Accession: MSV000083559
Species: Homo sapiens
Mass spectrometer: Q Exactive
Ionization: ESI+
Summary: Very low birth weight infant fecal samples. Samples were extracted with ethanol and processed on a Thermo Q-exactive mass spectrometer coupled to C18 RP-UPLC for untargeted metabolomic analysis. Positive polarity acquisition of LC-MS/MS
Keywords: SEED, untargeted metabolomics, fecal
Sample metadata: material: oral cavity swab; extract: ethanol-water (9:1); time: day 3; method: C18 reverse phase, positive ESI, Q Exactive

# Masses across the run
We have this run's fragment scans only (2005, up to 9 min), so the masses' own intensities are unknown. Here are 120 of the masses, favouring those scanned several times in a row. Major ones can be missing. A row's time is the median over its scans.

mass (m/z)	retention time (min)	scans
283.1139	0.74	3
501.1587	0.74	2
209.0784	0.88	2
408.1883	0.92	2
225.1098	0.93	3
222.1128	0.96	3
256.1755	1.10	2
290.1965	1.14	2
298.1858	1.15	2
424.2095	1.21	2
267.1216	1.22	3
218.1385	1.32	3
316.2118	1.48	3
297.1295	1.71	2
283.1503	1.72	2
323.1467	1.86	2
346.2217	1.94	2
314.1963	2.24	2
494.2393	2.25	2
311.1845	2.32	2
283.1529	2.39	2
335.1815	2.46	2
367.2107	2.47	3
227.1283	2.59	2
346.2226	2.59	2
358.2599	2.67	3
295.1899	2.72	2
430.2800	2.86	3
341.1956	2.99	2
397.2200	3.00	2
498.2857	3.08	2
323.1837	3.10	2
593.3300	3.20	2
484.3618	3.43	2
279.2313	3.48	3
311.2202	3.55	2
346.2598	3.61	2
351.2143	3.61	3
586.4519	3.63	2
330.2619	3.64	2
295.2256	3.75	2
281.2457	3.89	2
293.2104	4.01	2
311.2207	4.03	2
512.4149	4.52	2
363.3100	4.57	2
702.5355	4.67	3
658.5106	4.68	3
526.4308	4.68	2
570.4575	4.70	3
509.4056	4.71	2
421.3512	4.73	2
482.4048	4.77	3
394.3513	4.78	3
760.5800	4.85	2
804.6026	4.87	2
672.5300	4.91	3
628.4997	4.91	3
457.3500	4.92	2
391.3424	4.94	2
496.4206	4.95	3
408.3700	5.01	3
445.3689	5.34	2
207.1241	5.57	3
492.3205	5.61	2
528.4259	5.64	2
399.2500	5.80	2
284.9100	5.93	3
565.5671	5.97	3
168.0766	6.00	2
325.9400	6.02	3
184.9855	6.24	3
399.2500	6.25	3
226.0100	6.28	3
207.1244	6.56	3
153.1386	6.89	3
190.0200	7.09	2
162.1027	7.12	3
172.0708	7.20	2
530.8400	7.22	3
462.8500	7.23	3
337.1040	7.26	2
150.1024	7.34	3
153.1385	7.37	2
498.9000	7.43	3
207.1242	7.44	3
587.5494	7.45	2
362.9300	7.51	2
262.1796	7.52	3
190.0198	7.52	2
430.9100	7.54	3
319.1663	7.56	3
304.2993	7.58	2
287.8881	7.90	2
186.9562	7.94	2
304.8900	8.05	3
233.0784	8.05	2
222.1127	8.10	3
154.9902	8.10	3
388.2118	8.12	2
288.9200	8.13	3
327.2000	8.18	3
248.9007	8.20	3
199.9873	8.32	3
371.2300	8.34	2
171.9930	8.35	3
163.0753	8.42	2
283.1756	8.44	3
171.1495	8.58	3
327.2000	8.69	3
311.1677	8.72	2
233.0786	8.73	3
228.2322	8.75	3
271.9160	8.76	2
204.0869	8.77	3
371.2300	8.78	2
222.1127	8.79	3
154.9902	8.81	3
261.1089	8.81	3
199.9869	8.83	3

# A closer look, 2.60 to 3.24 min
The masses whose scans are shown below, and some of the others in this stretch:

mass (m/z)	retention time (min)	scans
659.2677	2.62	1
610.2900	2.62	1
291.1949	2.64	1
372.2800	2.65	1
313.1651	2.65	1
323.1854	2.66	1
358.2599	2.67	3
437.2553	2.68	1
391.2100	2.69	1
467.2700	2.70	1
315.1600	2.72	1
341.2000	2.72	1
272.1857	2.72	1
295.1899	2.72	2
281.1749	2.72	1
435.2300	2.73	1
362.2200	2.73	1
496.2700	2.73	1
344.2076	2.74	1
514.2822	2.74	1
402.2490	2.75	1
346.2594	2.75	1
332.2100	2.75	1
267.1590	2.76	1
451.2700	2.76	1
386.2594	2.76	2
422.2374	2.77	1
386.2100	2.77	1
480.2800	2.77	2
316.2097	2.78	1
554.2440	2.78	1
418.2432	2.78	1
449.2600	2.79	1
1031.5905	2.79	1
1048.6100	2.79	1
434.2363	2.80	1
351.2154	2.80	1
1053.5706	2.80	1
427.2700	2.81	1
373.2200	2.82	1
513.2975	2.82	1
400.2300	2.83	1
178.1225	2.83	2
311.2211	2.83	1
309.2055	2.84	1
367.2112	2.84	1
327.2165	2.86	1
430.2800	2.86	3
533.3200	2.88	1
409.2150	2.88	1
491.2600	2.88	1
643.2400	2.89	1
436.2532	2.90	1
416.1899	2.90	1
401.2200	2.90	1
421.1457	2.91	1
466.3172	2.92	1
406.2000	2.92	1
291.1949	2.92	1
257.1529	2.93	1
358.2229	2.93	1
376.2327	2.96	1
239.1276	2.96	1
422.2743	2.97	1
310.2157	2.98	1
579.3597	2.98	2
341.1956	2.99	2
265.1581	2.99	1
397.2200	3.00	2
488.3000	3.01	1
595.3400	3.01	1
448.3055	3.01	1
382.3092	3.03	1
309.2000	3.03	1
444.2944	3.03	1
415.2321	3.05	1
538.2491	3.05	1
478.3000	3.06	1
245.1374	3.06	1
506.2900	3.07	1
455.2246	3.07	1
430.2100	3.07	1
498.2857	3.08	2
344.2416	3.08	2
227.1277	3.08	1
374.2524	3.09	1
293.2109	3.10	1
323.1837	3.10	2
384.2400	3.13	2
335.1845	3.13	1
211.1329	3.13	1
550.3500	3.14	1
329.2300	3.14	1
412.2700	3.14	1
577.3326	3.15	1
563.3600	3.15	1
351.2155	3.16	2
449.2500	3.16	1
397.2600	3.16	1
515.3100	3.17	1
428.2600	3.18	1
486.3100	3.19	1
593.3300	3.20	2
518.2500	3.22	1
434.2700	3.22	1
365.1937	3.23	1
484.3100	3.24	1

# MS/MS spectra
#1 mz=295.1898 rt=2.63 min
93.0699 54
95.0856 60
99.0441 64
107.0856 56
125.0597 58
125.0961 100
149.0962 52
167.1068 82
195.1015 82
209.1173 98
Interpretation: The ion is C17H27O4+. Confidence 0.99.
Fragment ions:
- 209.1173 C12H17O3+ (loss of C5H10O)
- 195.1015 C11H15O3+ (loss of C6H12O)
- 167.1068 C10H15O2+ (loss of C7H12O2)
- 149.0962 C10H13O+ (loss of C7H14O3)
- 125.0961 C8H13O+ (loss of C9H14O3)
- 125.0597 C7H9O2+ (loss of C10H18O2)
- 107.0856 C8H11+ (loss of C9H16O4)
- 99.0441 C5H7O2+ (loss of C12H20O2)
- 95.0856 C7H11+
- 93.0699 C7H9+

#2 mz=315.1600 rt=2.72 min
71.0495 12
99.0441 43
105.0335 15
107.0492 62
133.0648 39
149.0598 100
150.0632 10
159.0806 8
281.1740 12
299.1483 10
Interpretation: Likely Platyphyllonol, O=C(CCc1ccc(O)cc1)CC(O)CCc1ccc(O)cc1 or a close isomer (C19H22O4, [M+H]+). Confidence 0.79.
Possible structures for C19H22O4 [M+H]+ (probability):
- Platyphyllonol, O=C(CCc1ccc(O)cc1)CC(O)CCc1ccc(O)cc1 (37%)
- none of these (63%)
Fragment ions:
- 159.0806 C11H11O+ (loss of C8H12O3)
- 149.0598 C9H9O2+ (loss of C10H14O2)
- 133.0648 C9H9O+ (loss of C10H14O3)
- 107.0492 C7H7O+
- 105.0335 C7H5O+
- 99.0441 C5H7O2+
- 71.0495 C4H7O+

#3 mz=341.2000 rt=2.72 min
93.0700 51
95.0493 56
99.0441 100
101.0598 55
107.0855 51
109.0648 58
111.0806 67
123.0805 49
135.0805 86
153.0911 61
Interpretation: Small ions: 111.0806 C7H11O+, 107.0855 C8H11+, 101.0598 C5H9O2+, 95.0493 C6H7O+, 93.0700 C7H9+. Formula: undetermined. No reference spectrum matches.

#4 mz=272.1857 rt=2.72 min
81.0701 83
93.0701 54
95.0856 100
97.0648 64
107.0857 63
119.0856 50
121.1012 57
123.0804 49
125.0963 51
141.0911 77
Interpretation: The ion is C14H26NO4+. Confidence 0.99.
Fragment ions:
- 141.0911 C8H13O2+ (loss of C6H13NO2)
- 125.0963 C8H13O+ (loss of C6H13NO3)
- 123.0804 C8H11O+ (loss of C6H15NO3)
- 121.1012 C9H13+ (loss of C5H13NO4)
- 119.0856 C9H11+
- 107.0857 C8H11+ (loss of C6H15NO4)
- 97.0648 C6H9O+ (loss of C8H17NO3)
- 95.0856 C7H11+ (loss of C7H15NO4)
- 93.0701 C7H9+ (loss of C7H17NO4)
- 81.0701 C6H9+ (loss of C8H17NO4)

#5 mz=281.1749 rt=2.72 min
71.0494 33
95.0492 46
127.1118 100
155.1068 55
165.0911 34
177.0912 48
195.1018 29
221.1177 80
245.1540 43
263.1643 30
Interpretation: The ion is C16H25O4+. Confidence 0.99.
Fragment ions:
- 263.1643 C16H23O3+ (loss of H2O)
- 245.1540 C16H21O2+ (loss of 2 H2O)
- 221.1177 C13H17O3+ (loss of C3H8O)
- 195.1018 C11H15O3+ (loss of C5H10O)
- 177.0912 C11H13O2+ (loss of C5H12O2)
- 165.0911 C10H13O2+ (loss of C6H12O2)
- 155.1068 C9H15O2+ (loss of C7H10O2)
- 127.1118 C8H15O+ (loss of C8H10O3)
- 95.0492 C6H7O+ (loss of C10H18O3)
- 71.0494 C4H7O+

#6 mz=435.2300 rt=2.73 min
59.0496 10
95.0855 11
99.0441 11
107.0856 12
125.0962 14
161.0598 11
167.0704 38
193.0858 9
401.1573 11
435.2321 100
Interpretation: Small ions: 125.0962 C8H13O+, 107.0856 C8H11+, 95.0855 C7H11+, 59.0496 C3H7O+. Formula: undetermined. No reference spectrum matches.

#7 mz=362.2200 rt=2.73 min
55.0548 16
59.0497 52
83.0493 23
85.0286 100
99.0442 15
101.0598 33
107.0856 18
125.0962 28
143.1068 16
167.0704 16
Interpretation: Small ions: 125.0962 C8H13O+, 107.0856 C8H11+, 99.0442 C5H7O2+, 85.0286 C4H5O2+, 83.0493 C5H7O+, 59.0497 C3H7O+, 55.0548 C4H7+. Formula: undetermined. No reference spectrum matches.

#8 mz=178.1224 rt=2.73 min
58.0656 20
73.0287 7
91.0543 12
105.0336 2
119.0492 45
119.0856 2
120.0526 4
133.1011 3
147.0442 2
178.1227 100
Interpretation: The ion is C11H16NO+. Confidence 1.00.
Possible structures for C11H16NO [M]+ (probability):
- (2-formylphenyl)methyl-trimethylazanium, C[N+](C)(C)Cc1ccccc1C=O (16%)
- trimethyl(phenacyl)azanium, C[N+](C)(C)CC(=O)c1ccccc1 (9%)
- (3-formylphenyl)methyl-trimethylazanium, C[N+](C)(C)Cc1cccc(C=O)c1 (6%)
- none of these (69%)
Fragment ions:
- 178.1227 precursor
- 133.1011 C10H13+ (loss of CH3NO)
- 119.0492 C8H7O+ (loss of C3H9N)
- 91.0543 C7H7+ (loss of C4H9NO)
- 58.0656 C3H8N+ (loss of C8H8O)

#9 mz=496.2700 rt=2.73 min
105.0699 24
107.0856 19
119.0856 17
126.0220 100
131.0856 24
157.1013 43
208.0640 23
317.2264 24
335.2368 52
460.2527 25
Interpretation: The ion is C26H42NO6S+. Confidence 1.00.
Fragment ions:
- 460.2527 C26H38NO4S+ (loss of 2 H2O)
- 335.2368 C24H31O+
- 317.2264 C24H29+
- 208.0640 C7H14NO4S+
- 157.1013 C12H13+
- 131.0856 C10H11+
- 126.0220 C2H8NO3S+
- 119.0856 C9H11+
- 107.0856 C8H11+
- 105.0699 C8H9+

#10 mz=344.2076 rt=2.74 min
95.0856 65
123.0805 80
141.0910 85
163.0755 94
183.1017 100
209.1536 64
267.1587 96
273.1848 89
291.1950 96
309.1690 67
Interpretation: Likely formula C17H26O6 ([M+NH4]+, ion C17H30NO6+). A better scan would help confirm this. Confidence 0.87.
Fragment ions:
- 309.1690 C17H25O5+ (loss of H2O + NH3)
- 267.1587 C15H23O4+ (loss of C2H7NO2)
- 209.1536 C13H21O2+ (loss of C4H9NO4)
- 183.1017 C10H15O3+ (loss of C7H15NO3)
- 163.0755 C10H11O2+
- 141.0910 C8H13O2+
- 123.0805 C8H11O+
- 95.0856 C7H11+

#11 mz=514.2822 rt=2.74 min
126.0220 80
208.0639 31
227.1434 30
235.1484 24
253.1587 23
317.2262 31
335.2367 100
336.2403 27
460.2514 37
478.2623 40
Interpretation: Tentatively 7-oxo-taurodeoxycholate, CC(CCC(=O)NCCS(=O)(=O)O)C1CCC2C3C(=O)CC4CC(O)CCC4(C)C3CC(O)C12C (C26H43NO7S, [M+H]+). Confidence 0.53.
Possible structures for C26H43NO7S [M+H]+ (probability):
- 7-oxo-taurodeoxycholate, CC(CCC(=O)NCCS(=O)(=O)O)C1CCC2C3C(=O)CC4CC(O)CCC4(C)C3CC(O)C12C (53%)
- none of these (47%)
Fragment ions:
- 478.2623 C26H40NO5S+ (loss of 2 H2O)
- 460.2514 C26H38NO4S+ (loss of 3 H2O)
- 335.2367 C24H31O+
- 317.2262 C24H29+
- 253.1587 C18H21O+
- 235.1484 C18H19+
- 227.1434 C16H19O+
- 208.0639 C7H14NO4S+
- 126.0220 C2H8NO3S+

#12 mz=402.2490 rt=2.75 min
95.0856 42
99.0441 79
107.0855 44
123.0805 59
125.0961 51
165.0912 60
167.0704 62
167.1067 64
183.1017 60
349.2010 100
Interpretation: Ion formula probably C20H36NO7+. Confidence 0.88.
Fragment ions:
- 349.2010 C20H29O5+ (loss of 2 H2O + NH3)
- 183.1017 C10H15O3+
- 167.1067 C10H15O2+
- 167.0704 C9H11O3+
- 165.0912 C10H13O2+
- 125.0961 C8H13O+
- 123.0805 C8H11O+
- 107.0855 C8H11+
- 99.0441 C5H7O2+
- 95.0856 C7H11+

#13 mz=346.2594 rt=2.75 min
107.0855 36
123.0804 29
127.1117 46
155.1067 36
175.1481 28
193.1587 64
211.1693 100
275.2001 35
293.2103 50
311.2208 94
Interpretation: Likely formula C18H32O5 ([M+NH4]+, ion C18H36NO5+). Confidence 0.92.
Fragment ions:
- 311.2208 C18H31O4+ (loss of H2O + NH3)
- 293.2103 C18H29O3+ (loss of 2 H2O + NH3)
- 275.2001 C18H27O2+
- 211.1693 C13H23O2+ (loss of C5H13NO3)
- 175.1481 C13H19+
- 155.1067 C9H15O2+ (loss of C9H21NO3)
- 127.1117 C8H15O+
- 123.0804 C8H11O+
- 107.0855 C8H11+

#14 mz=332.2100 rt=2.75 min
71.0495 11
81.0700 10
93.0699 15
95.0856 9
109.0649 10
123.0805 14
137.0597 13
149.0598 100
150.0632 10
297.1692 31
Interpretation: Small ions: 95.0856 C7H11+, 93.0699 C7H9+, 81.0700 C6H9+, 71.0495 C4H7O+. Formula: undetermined. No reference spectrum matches.

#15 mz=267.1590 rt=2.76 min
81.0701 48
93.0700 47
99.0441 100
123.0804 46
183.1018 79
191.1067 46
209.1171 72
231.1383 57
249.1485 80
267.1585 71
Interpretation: The ion is C15H23O4+. Confidence 0.99.
Fragment ions:
- 267.1585 precursor
- 249.1485 C15H21O3+ (loss of H2O)
- 231.1383 C15H19O2+ (loss of 2 H2O)
- 209.1171 C12H17O3+ (loss of C3H6O)
- 191.1067 C12H15O2+ (loss of C3H8O2)
- 183.1018 C10H15O3+ (loss of C5H8O)
- 123.0804 C8H11O+ (loss of C7H12O3)
- 99.0441 C5H7O2+ (loss of C10H16O2)
- 93.0700 C7H9+ (loss of C8H14O4)
- 81.0701 C6H9+ (loss of C9H14O4)

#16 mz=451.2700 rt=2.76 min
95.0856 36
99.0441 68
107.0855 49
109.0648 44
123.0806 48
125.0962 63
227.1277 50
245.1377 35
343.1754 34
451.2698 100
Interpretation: Ion formula probably C25H39O7+. A better scan would help confirm this. Confidence 0.72.
Fragment ions:
- 451.2698 precursor
- 343.1754 C17H27O7+ (loss of C8H12)
- 245.1377 C12H21O5+
- 227.1277 C12H19O4+
- 125.0962 C8H13O+
- 123.0806 C8H11O+
- 109.0648 C7H9O+
- 107.0855 C8H11+
- 99.0441 C5H7O2+
- 95.0856 C7H11+

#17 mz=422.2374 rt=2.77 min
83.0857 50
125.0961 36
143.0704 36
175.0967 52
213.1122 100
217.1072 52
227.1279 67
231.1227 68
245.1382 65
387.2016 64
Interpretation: Ion formula probably C19H36NO9+.
Fragment ions:
- 387.2016 C19H31O8+ (loss of H2O + NH3)
- 245.1382 C12H21O5+ (loss of C7H15NO4)
- 231.1227 C11H19O5+ (loss of C8H17NO4)
- 227.1279 C12H19O4+ (loss of C7H17NO5)
- 217.1072 C10H17O5+
- 213.1122 C11H17O4+
- 175.0967 C8H15O4+
- 143.0704 C7H11O3+
- 125.0961 C8H13O+
- 83.0857 C6H11+

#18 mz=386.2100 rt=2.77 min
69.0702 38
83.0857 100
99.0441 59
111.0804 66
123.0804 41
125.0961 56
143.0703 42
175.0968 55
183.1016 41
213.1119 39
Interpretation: Small ions: 83.0857 C6H11+, 69.0702 C5H9+. Formula candidates: C18H32N3O4S+, score 0.24. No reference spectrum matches.

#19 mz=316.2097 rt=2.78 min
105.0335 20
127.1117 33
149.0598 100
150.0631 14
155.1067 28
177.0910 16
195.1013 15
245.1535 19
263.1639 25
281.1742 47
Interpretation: Likely formula C16H26O5 ([M+NH4]+, ion C16H30NO5+). Confidence 0.77.
Fragment ions:
- 281.1742 C16H25O4+ (loss of H2O + NH3)
- 263.1639 C16H23O3+ (loss of 2 H2O + NH3)
- 245.1535 C16H21O2+
- 155.1067 C9H15O2+ (loss of C7H15NO3)
- 149.0598 C9H9O2+
- 127.1117 C8H15O+ (loss of C8H15NO4)
- 105.0335 C7H5O+

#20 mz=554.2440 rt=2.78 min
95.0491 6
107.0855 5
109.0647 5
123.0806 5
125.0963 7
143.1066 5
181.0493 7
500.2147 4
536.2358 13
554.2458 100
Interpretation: Ion formula probably C23H40NO14+. Confidence 0.74.
Fragment ions:
- 554.2458 precursor
- 536.2358 C23H38NO13+ (loss of H2O)
- 500.2147 C23H34NO11+ (loss of 3 H2O)
- 181.0493 C9H9O4+
- 143.1066 C8H15O2+
- 125.0963 C8H13O+
- 123.0806 C8H11O+
- 109.0647 C7H9O+
- 107.0855 C8H11+
- 95.0491 C6H7O+

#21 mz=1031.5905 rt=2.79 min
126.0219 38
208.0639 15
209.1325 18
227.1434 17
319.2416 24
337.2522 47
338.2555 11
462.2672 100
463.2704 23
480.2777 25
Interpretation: The ion is C52H91N2O14S2+. Confidence 1.00. Class: Steroids and steroid derivatives.
Fragment ions:
- 227.1434 C16H19O+
- 208.0639 C7H14NO4S+
- 126.0219 C2H8NO3S+

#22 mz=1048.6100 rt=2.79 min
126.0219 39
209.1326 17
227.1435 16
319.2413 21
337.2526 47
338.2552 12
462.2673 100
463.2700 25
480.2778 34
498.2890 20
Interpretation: Ion formula probably C52H94N3O14S2+. This ion alone may not settle the call. Confidence 0.79.
Fragment ions:
- 227.1435 C16H19O+
- 126.0219 C2H8NO3S+

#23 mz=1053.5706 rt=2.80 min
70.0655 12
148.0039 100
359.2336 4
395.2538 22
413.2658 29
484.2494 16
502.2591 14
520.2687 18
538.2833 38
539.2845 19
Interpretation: The ion is C52H90N2NaO14S2+. Confidence 1.00. Class: Steroids and steroid derivatives.
Fragment ions:
- 148.0039 C2H7NNaO3S+
- 70.0655 C4H8N+

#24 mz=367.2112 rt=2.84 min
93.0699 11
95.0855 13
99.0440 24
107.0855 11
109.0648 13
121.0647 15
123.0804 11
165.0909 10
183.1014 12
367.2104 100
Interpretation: The ion is C20H31O6+. Confidence 0.97.
Fragment ions:
- 367.2104 precursor
- 183.1014 C10H15O3+ (loss of C10H16O3)
- 165.0909 C10H13O2+
- 123.0804 C8H11O+
- 121.0647 C8H9O+
- 109.0648 C7H9O+
- 107.0855 C8H11+
- 99.0440 C5H7O2+
- 95.0855 C7H11+
- 93.0699 C7H9+

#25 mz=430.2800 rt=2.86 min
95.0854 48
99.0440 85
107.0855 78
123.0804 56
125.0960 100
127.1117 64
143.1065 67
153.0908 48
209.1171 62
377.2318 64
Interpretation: Likely formula C22H36O7 ([M+NH4]+, ion C22H40NO7+). Confidence 0.99.
Fragment ions:
- 377.2318 C22H33O5+ (loss of 2 H2O + NH3)
- 209.1171 C12H17O3+
- 153.0908 C9H13O2+
- 143.1065 C8H15O2+
- 127.1117 C8H15O+
- 125.0960 C8H13O+
- 123.0804 C8H11O+
- 107.0855 C8H11+
- 99.0440 C5H7O2+
- 95.0854 C7H11+

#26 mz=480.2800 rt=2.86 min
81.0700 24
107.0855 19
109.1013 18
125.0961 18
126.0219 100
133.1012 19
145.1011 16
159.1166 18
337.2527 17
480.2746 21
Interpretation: Ion formula probably C26H42NO5S+. Confidence 0.56. Class: Steroids and steroid derivatives.
Fragment ions:
- 480.2746 precursor
- 337.2527 C24H33O+
- 159.1166 C12H15+
- 145.1011 C11H13+
- 133.1012 C10H13+
- 126.0219 C2H8NO3S+
- 125.0961 C8H13O+
- 109.1013 C8H13+
- 107.0855 C8H11+
- 81.0700 C6H9+

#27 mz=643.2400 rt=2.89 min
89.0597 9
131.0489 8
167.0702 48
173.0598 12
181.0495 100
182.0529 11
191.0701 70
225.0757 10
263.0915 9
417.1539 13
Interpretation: Likely formula C33H38O13 ([M+H]+, ion C33H39O13+). Confidence 0.86. Class: Furanoid lignans.
Fragment ions:
- 417.1539 C22H25O8+
- 263.0915 C14H15O5+
- 225.0757 C11H13O5+
- 191.0701 C11H11O3+
- 181.0495 C9H9O4+
- 173.0598 C11H9O2+
- 167.0702 C9H11O3+
- 131.0489 C9H7O+
- 89.0597 C4H9O2+

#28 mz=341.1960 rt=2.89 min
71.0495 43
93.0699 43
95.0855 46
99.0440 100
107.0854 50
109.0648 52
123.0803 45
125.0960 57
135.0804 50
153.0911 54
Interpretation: The ion is C18H29O6+. Confidence 0.98.
Fragment ions:
- 153.0911 C9H13O2+ (loss of C9H16O4)
- 135.0804 C9H11O+
- 125.0960 C8H13O+
- 123.0803 C8H11O+
- 109.0648 C7H9O+
- 107.0854 C8H11+
- 99.0440 C5H7O2+
- 95.0855 C7H11+
- 93.0699 C7H9+
- 71.0495 C4H7O+

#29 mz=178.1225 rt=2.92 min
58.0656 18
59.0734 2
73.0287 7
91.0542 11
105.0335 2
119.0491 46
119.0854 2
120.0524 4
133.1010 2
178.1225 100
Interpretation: The ion is C11H16NO+. Confidence 1.00.
Possible structures for C11H16NO [M]+ (probability):
- (2-formylphenyl)methyl-trimethylazanium, C[N+](C)(C)Cc1ccccc1C=O (16%)
- trimethyl(phenacyl)azanium, C[N+](C)(C)CC(=O)c1ccccc1 (9%)
- (3-formylphenyl)methyl-trimethylazanium, C[N+](C)(C)Cc1cccc(C=O)c1 (6%)
- none of these (69%)
Fragment ions:
- 178.1225 precursor
- 133.1010 C10H13+ (loss of CH3NO)
- 119.0491 C8H7O+ (loss of C3H9N)
- 91.0542 C7H7+ (loss of C4H9NO)
- 58.0656 C3H8N+ (loss of C8H8O)

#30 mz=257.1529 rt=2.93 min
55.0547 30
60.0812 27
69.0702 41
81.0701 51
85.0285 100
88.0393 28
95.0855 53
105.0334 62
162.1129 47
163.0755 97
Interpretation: Ion formula probably C17H21O2+. Confidence 0.73.
Fragment ions:
- 163.0755 C10H11O2+ (loss of C7H10)
- 105.0334 C7H5O+ (loss of C10H16O)
- 95.0855 C7H11+ (loss of C10H10O2)
- 85.0285 C4H5O2+ (loss of C13H16)
- 81.0701 C6H9+ (loss of C11H12O2)
- 69.0702 C5H9+ (loss of C12H12O2)
- 55.0547 C4H7+

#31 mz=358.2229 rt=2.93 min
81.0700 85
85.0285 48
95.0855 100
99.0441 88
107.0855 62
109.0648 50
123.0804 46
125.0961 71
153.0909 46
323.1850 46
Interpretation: Likely formula C18H28O6 ([M+NH4]+, ion C18H32NO6+). Confidence 0.95.
Fragment ions:
- 323.1850 C18H27O5+ (loss of H2O + NH3)
- 153.0909 C9H13O2+
- 125.0961 C8H13O+
- 123.0804 C8H11O+
- 109.0648 C7H9O+
- 107.0855 C8H11+
- 99.0441 C5H7O2+
- 95.0855 C7H11+
- 85.0285 C4H5O2+
- 81.0700 C6H9+

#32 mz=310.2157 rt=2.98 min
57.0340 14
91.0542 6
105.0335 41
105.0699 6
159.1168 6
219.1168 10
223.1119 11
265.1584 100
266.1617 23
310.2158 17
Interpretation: The ion is C21H28NO+. Confidence 1.00.
Fragment ions:
- 310.2158 precursor
- 265.1584 C19H21O+ (loss of C2H7N)
- 223.1119 C16H15O+ (loss of C5H13N)
- 159.1168 C12H15+ (loss of C9H13NO)
- 105.0699 C8H9+
- 105.0335 C7H5O+
- 91.0542 C7H7+
- 57.0340 C3H5O+

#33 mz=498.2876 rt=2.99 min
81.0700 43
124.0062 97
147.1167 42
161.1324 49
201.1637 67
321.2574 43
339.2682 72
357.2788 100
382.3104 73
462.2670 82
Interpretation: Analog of Cys-UDCA (CC(CCC(=O)NC(CS)C(=O)O)C1CCC2C3C(O)CC4CC(O)CCC4(C)C3CCC12C); mass difference +1.9793, +O -CH2. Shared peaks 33, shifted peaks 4. Ion C26H44NO6S+, neutral C26H43NO6S. The link is tentative.
Fragment ions:
- 462.2670 C26H40NO4S+ (loss of 2 H2O)
- 339.2682 C24H35O+
- 321.2574 C24H33+
- 201.1637 C15H21+
- 161.1324 C12H17+
- 147.1167 C11H15+
- 124.0062 C2H6NO3S+
- 81.0700 C6H9+

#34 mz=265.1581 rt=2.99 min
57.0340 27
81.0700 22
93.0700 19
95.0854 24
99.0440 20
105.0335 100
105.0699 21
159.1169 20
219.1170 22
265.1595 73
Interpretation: Ion formula probably C19H21O+. Confidence 0.66.
Fragment ions:
- 265.1595 precursor
- 219.1170 C17H15+ (loss of C2H6O)
- 159.1169 C12H15+ (loss of C7H6O)
- 105.0699 C8H9+ (loss of C11H12O)
- 105.0335 C7H5O+ (loss of C12H16)
- 95.0854 C7H11+ (loss of C12H10O)
- 93.0700 C7H9+ (loss of C12H12O)
- 81.0700 C6H9+ (loss of C13H12O)
- 57.0340 C3H5O+

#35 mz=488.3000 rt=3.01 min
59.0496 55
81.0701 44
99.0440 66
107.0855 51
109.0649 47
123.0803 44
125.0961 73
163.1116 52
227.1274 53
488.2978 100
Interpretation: Tentatively glycocholic acid, CC(CCC(=O)NCC(=O)O)C1CCC2C3C(O)CC4CC(O)CCC4(C)C3CC(O)C12C or a related isomer (C26H43NO6, [M+Na]+). This ion alone may not settle the call. Confidence 0.61.
Fragment ions:
- 488.2978 precursor
- 227.1274 C12H19O4+
- 163.1116 C11H15O+
- 125.0961 C8H13O+
- 123.0803 C8H11O+
- 109.0649 C7H9O+
- 107.0855 C8H11+
- 99.0440 C5H7O2+
- 81.0701 C6H9+
- 59.0496 C3H7O+

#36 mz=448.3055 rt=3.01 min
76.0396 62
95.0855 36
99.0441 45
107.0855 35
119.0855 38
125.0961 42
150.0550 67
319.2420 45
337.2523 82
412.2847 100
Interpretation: The ion is C26H42NO5+. Confidence 1.00.
Fragment ions:
- 412.2847 C26H38NO3+ (loss of 2 H2O)
- 337.2523 C24H33O+
- 319.2420 C24H31+
- 150.0550 C8H8NO2+
- 125.0961 C8H13O+
- 119.0855 C9H11+
- 107.0855 C8H11+
- 99.0441 C5H7O2+
- 95.0855 C7H11+
- 76.0396 C2H6NO2+

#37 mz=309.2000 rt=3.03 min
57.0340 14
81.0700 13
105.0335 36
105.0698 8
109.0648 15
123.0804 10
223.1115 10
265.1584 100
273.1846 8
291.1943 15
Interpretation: Small ions: 105.0698 C8H9+, 81.0700 C6H9+, 57.0340 C3H5O+. Formula: undetermined. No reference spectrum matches.

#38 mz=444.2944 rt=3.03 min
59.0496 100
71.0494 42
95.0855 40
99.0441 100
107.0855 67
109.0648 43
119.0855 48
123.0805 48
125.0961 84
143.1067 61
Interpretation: Likely formula C23H38O7 ([M+NH4]+, ion C23H42NO7+). Confidence 0.93.
Fragment ions:
- 143.1067 C8H15O2+
- 125.0961 C8H13O+
- 123.0805 C8H11O+
- 119.0855 C9H11+
- 109.0648 C7H9O+
- 107.0855 C8H11+
- 99.0441 C5H7O2+
- 95.0855 C7H11+
- 71.0494 C4H7O+
- 59.0496 C3H7O+

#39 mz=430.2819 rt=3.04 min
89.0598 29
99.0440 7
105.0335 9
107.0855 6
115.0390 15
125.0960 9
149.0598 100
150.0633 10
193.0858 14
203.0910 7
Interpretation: Likely formula C22H36O7 ([M+NH4]+, ion C22H40NO7+). Confidence 0.92.
Possible structures for C22H36O7 [M+NH4]+ (probability):
- CCC(C)COCCOCCOCCOCCOCCOC(=O)c1ccccc1 (11%)
- CCCCCOCCOCCOCCOCCOCCOC(=O)c1ccccc1 (11%)
- none of these (78%)
Fragment ions:
- 203.0910 C9H15O5+
- 193.0858 C11H13O3+
- 149.0598 C9H9O2+
- 125.0960 C8H13O+
- 115.0390 C5H7O3+
- 107.0855 C8H11+
- 105.0335 C7H5O+
- 99.0440 C5H7O2+
- 89.0598 C4H9O2+

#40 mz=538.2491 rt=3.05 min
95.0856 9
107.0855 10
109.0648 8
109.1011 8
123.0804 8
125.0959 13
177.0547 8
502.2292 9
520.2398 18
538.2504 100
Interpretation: Ion formula probably C23H40NO13+. Confidence 0.60.
Fragment ions:
- 538.2504 precursor
- 520.2398 C23H38NO12+ (loss of H2O)
- 502.2292 C23H36NO11+ (loss of 2 H2O)
- 177.0547 C10H9O3+
- 125.0959 C8H13O+
- 123.0804 C8H11O+
- 109.1011 C8H13+
- 109.0648 C7H9O+
- 107.0855 C8H11+
- 95.0856 C7H11+

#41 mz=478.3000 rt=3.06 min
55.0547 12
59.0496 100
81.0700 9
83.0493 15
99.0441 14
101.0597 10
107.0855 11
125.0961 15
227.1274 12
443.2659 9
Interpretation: Likely formula C23H40O9 ([M+NH4]+, ion C23H44NO9+). Confidence 0.87.
Fragment ions:
- 443.2659 C23H39O8+ (loss of H2O + NH3)
- 227.1274 C12H19O4+
- 125.0961 C8H13O+
- 107.0855 C8H11+
- 101.0597 C5H9O2+
- 99.0441 C5H7O2+
- 83.0493 C5H7O+
- 81.0700 C6H9+
- 59.0496 C3H7O+
- 55.0547 C4H7+

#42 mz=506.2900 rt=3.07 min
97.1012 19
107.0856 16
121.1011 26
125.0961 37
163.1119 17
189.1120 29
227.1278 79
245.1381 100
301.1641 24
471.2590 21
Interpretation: Small ions: 121.1011 C9H13+, 107.0856 C8H11+, 97.1012 C7H13+. Formula: undetermined. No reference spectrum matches.

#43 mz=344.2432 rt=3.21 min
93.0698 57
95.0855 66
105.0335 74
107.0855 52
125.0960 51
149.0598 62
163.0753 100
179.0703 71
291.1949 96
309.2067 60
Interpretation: Likely formula C18H30O5 ([M+NH4]+, ion C18H34NO5+). Confidence 0.93.
Fragment ions:
- 309.2067 C18H29O4+ (loss of H2O + NH3)
- 291.1949 C18H27O3+ (loss of 2 H2O + NH3)
- 179.0703 C10H11O3+
- 163.0753 C10H11O2+
- 149.0598 C9H9O2+
- 125.0960 C8H13O+
- 107.0855 C8H11+
- 105.0335 C7H5O+
- 95.0855 C7H11+
- 93.0698 C7H9+

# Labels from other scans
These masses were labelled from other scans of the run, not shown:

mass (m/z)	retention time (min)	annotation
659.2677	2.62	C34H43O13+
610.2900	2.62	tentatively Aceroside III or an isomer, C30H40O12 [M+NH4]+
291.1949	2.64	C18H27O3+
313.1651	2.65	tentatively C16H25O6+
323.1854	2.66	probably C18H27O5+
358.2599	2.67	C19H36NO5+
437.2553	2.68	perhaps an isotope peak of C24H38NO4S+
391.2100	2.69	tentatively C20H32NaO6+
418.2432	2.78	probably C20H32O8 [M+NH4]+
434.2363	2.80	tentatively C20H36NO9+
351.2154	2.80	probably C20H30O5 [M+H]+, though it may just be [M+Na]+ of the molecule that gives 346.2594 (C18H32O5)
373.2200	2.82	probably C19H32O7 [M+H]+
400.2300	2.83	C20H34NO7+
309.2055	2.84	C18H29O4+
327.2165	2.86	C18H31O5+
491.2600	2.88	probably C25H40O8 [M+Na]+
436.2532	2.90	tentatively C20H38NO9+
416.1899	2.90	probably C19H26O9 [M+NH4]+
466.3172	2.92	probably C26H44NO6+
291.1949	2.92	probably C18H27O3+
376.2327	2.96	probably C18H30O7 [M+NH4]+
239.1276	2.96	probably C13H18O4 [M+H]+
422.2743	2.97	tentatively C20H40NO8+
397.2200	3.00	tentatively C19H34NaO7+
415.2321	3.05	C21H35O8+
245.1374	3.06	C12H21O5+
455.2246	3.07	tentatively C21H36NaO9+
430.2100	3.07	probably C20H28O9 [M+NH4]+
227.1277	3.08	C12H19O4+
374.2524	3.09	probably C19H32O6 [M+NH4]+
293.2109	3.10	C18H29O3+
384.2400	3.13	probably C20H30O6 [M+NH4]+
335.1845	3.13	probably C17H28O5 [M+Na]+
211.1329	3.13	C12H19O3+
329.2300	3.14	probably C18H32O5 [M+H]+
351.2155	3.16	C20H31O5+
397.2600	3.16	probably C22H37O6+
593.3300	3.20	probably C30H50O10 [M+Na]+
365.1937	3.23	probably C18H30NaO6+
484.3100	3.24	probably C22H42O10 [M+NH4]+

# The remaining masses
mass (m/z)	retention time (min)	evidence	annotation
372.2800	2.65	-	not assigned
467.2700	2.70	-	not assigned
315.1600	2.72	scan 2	likely Platyphyllonol or an isomer, C19H22O4 [M+H]+
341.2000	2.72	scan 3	not assigned
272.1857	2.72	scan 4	C14H26NO4+
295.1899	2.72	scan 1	C17H27O4+
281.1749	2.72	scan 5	C16H25O4+
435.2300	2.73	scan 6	not assigned
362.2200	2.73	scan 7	not assigned
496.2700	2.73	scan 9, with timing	probably [M+H-H2O]+ of the molecule that gives 514.2822 (tentatively 7-oxo-taurodeoxycholate)
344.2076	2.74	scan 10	probably C17H26O6 [M+NH4]+
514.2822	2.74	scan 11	tentatively 7-oxo-taurodeoxycholate, C26H43NO7S [M+H]+
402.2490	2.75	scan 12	tentatively C20H36NO7+
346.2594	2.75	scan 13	probably C18H32O5 [M+NH4]+
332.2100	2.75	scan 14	not assigned
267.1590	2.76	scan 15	C15H23O4+
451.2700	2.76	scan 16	tentatively C25H39O7+
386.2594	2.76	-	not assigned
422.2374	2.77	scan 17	tentatively C19H36NO9+
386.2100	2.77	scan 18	not assigned
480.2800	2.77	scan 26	tentatively C26H42NO5S+
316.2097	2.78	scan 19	probably C16H26O5 [M+NH4]+
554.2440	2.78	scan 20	tentatively C23H40NO14+
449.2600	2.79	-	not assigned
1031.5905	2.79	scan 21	C52H91N2O14S2+
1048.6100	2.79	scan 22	tentatively C52H94N3O14S2+
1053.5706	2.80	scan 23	C52H90N2NaO14S2+
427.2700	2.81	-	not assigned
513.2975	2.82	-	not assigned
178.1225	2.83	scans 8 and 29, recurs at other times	C11H16NO+ (perhaps background, or a peak's tail)
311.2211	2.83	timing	probably [M+H-H2O]+ of the molecule that gives 346.2594 (C18H32O5)
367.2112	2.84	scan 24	C20H31O6+
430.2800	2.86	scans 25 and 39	probably C22H36O7 [M+NH4]+
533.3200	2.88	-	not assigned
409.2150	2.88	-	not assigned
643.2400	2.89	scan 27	probably C33H38O13 [M+H]+
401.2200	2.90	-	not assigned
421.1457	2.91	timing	probably [M+Na]+ of the molecule that gives 416.1899 (C19H26O9)
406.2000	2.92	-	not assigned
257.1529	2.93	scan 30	tentatively C17H21O2+
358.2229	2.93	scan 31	probably C18H28O6 [M+NH4]+
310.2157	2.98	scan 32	C21H28NO+
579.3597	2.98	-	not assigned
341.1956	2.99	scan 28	C18H29O6+
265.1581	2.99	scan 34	tentatively C19H21O+
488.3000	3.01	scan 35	tentatively glycocholic acid or an isomer, C26H43NO6 [M+Na]+
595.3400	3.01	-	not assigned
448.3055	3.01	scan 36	C26H42NO5+
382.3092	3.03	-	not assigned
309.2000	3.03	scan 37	not assigned
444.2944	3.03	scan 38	probably C23H38O7 [M+NH4]+
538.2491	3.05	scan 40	tentatively C23H40NO13+
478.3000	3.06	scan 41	probably C23H40O9 [M+NH4]+
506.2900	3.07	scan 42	not assigned
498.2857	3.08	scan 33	C26H44NO6S+
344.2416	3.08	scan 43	probably C18H30O5 [M+NH4]+
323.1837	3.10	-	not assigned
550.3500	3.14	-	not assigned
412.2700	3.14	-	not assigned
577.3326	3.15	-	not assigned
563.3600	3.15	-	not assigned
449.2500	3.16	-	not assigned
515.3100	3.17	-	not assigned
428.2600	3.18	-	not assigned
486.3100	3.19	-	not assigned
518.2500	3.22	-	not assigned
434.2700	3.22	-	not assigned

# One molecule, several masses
- At 2.74 min, 2 masses probably come from one molecule, tentatively 7-oxo-taurodeoxycholate (C26H43NO7S): 514.2822 [M+H]+ and 496.2700 [M+H-H2O]+.
- At 2.75 min, 2 masses probably come from one molecule, C18H32O5: 346.2594 [M+NH4]+ and 311.2211 [M+H-H2O]+.
- At 2.90 min, 2 masses probably come from one molecule, C19H26O9: 416.1899 [M+NH4]+ and 421.1457 [M+Na]+.